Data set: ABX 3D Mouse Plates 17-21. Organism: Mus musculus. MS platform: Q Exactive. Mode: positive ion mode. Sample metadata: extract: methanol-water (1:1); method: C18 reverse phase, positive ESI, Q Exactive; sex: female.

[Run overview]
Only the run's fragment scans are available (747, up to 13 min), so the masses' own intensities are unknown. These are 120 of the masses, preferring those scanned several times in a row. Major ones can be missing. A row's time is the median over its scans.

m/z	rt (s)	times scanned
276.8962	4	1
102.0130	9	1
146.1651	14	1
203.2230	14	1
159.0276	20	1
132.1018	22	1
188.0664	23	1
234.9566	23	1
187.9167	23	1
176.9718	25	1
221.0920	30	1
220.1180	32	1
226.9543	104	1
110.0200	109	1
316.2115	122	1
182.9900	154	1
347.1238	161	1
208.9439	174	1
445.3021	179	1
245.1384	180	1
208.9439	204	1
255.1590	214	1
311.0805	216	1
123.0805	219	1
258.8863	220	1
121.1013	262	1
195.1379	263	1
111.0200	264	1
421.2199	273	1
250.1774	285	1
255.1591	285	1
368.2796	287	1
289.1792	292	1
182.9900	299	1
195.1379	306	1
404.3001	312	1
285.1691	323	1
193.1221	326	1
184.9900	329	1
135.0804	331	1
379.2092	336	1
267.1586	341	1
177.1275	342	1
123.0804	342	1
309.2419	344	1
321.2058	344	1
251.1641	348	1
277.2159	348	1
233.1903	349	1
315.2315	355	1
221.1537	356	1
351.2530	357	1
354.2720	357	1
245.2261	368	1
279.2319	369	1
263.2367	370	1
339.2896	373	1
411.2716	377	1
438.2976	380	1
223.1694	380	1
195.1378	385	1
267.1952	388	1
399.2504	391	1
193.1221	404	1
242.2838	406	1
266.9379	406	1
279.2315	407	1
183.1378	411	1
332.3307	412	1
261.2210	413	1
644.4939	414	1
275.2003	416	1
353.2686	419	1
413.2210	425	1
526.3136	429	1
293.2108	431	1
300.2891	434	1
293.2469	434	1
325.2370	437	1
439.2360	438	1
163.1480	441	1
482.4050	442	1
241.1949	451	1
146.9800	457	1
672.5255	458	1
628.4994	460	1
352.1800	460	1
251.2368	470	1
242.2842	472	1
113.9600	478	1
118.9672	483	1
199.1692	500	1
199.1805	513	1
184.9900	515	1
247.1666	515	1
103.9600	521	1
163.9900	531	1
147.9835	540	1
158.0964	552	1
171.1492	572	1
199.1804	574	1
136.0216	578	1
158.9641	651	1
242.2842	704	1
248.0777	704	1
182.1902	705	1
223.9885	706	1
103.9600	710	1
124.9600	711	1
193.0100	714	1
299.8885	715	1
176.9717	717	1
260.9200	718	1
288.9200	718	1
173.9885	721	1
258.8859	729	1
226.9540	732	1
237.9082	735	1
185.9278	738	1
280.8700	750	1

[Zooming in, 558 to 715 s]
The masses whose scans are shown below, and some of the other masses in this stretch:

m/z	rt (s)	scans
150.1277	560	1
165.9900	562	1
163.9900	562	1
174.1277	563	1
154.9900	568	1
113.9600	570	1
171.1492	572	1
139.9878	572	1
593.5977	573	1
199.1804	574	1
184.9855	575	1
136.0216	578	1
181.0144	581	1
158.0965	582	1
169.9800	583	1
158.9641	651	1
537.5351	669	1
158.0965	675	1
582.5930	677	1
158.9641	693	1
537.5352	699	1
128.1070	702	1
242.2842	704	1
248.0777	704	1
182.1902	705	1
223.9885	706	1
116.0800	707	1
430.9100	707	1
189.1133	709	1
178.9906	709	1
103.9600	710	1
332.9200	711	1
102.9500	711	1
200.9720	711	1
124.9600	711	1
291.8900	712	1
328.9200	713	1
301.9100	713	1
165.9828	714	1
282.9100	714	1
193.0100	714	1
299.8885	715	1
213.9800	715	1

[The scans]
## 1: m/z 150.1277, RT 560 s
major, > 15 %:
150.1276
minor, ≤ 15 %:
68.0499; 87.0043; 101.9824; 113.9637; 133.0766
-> Tentative composition C10H16N+.

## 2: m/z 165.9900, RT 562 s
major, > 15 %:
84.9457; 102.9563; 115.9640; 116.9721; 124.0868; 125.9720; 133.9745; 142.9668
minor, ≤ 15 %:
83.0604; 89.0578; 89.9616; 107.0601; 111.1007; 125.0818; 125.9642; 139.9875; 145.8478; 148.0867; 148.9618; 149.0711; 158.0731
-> Likely inorganic or metal-containing ion. Confidence 0.80.

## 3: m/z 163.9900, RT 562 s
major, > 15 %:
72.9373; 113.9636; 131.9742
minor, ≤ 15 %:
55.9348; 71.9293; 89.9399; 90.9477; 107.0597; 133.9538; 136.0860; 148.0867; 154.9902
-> Likely inorganic or metal-containing ion. Confidence 0.80.

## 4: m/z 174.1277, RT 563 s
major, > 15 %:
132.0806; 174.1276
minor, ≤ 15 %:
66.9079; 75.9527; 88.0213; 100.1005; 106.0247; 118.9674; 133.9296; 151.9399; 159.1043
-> Likely formula C12H15N ([M+H]+, ion C12H16N+).

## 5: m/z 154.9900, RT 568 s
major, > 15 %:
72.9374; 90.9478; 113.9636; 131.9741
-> Likely inorganic or metal-containing ion. Confidence 0.80.

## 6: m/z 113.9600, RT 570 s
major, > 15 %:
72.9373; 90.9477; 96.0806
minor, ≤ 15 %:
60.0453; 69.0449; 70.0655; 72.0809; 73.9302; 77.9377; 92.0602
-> Likely inorganic or metal-containing ion. This scan alone may not settle the call. Confidence 0.78.

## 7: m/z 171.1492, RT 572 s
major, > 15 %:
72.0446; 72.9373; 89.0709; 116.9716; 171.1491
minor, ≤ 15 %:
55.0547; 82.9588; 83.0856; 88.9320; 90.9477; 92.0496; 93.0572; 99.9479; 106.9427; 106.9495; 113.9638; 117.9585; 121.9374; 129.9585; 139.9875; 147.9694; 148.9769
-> Tentatively 3-Cyclohexyl-1,1-dimethylurea, CN(C)C(=O)NC1CCCCC1 (C9H18N2O, [M+H]+). Confidence 0.58.
Assigned peaks: 72.0446 C3H6NO+ (C6H13N lost) | 83.0856 C6H11+ (C3H8N2O lost) | 89.0709 C3H9N2O+ (C6H10 lost) | 92.0496 C6H6N+ | 171.1491 C9H19N2O+ (precursor)
Ranked candidates for C9H18N2O [M+H]+: 3-Cyclohexyl-1,1-dimethylurea, CN(C)C(=O)NC1CCCCC1, p=58% | other, p=42%

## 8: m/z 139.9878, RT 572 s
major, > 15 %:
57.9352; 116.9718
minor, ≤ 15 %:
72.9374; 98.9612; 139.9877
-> Likely inorganic or metal-containing ion. Confidence 0.80.

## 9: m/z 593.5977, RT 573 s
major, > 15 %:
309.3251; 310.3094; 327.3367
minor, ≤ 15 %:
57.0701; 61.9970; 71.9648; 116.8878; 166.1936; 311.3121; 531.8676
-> [M+H]+ of C38H76N2O2; probably CCCCCCCCCCCCCCCCCC(=O)NCCNC(=O)CCCCCCCCCCCCCCCCC or a near isomer. Confidence 0.75. Likely class: Fatty Acyls.
Assigned peaks: 309.3251 C20H41N2+ | 310.3094 C20H40NO+ | 327.3367 C20H43N2O+

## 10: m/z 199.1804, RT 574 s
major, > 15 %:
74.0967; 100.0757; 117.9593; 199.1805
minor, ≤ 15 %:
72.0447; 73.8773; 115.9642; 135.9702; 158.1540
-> Likely formula C11H22N2O ([M+H]+, ion C11H23N2O+). Confidence 0.76. Likely class: Organic carbonic acids and derivatives.
Assigned peaks: 72.0447 C3H6NO+ (C8H17N lost) | 74.0967 C4H12N+ (C7H11NO lost) | 100.0757 C5H10NO+ (C6H13N lost) | 158.1540 C9H20NO+ (C2H3N lost) | 199.1805 C11H23N2O+ (precursor)
Ranked candidates for C11H22N2O [M+H]+: 3-cyclohexyl-1,1-diethylurea, CCN(CC)C(=O)NC1CCCCC1, p=49% | other, p=51%

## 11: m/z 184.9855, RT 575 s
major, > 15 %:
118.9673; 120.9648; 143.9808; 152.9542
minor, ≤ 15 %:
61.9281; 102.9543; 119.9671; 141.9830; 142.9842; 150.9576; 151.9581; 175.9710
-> Likely inorganic or metal-containing ion. Confidence 0.80.

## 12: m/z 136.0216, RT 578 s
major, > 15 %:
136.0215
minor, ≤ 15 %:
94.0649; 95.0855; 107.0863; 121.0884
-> Tentative composition C7H6NS+.

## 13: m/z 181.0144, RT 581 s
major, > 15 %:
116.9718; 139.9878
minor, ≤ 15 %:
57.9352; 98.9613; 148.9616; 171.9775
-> Likely inorganic or metal-containing ion. Confidence 0.80.

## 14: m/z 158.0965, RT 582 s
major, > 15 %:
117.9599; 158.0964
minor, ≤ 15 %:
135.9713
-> Likely inorganic or metal-containing ion. This scan alone may not settle the call. Confidence 0.78.

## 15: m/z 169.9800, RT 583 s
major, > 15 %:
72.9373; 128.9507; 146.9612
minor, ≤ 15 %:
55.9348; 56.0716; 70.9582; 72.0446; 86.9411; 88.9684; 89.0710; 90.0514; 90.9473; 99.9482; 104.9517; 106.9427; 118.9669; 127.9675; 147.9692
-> Likely inorganic or metal-containing ion. Confidence 0.80.

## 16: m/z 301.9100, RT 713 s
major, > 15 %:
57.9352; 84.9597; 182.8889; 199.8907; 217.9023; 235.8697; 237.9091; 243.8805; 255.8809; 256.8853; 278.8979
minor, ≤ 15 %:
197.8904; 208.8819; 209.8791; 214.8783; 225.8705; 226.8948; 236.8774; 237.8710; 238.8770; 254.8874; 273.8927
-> Likely inorganic or metal-containing ion. Confidence 0.80.

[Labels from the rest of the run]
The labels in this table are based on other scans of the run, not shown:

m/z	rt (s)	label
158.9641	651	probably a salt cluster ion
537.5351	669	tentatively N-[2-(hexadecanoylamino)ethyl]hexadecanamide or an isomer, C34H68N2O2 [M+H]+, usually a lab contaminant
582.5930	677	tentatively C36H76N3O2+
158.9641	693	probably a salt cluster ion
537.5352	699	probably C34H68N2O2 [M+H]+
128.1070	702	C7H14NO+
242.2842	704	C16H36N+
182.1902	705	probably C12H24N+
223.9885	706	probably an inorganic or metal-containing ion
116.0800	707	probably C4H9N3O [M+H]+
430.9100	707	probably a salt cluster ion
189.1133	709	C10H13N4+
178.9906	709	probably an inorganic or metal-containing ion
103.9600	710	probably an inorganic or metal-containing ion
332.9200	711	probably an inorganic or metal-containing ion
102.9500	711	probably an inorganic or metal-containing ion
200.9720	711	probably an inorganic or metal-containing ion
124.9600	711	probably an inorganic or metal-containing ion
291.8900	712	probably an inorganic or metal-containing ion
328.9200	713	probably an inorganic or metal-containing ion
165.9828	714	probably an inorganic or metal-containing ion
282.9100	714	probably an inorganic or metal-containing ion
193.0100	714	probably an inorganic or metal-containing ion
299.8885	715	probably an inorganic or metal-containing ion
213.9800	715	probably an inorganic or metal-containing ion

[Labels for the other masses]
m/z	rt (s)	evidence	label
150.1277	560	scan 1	tentatively C10H16N+
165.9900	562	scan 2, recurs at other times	probably an inorganic or metal-containing ion (perhaps background, or a peak's tail)
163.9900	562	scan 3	probably an inorganic or metal-containing ion
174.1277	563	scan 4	probably C12H15N [M+H]+
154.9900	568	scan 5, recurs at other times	probably an inorganic or metal-containing ion (perhaps background, or a peak's tail)
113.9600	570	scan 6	probably an inorganic or metal-containing ion
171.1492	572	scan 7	tentatively 3-Cyclohexyl-1,1-dimethylurea, C9H18N2O [M+H]+
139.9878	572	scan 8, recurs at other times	probably an inorganic or metal-containing ion (perhaps background, or a peak's tail)
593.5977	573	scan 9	likely CCCCCCCCCCCCCCCCCC(=O)NCCNC(=O)CCCCCCCCCCCCCCCCC or an isomer, C38H76N2O2 [M+H]+, usually a lab contaminant
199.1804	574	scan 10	probably C11H22N2O [M+H]+
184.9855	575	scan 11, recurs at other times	probably an inorganic or metal-containing ion (perhaps background, or a peak's tail)
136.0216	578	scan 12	tentatively C7H6NS+
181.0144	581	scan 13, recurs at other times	probably an inorganic or metal-containing ion (perhaps background, or a peak's tail)
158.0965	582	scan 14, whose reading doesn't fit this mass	unlabelled
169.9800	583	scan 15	probably an inorganic or metal-containing ion
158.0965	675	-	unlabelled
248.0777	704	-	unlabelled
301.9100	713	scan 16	probably an inorganic or metal-containing ion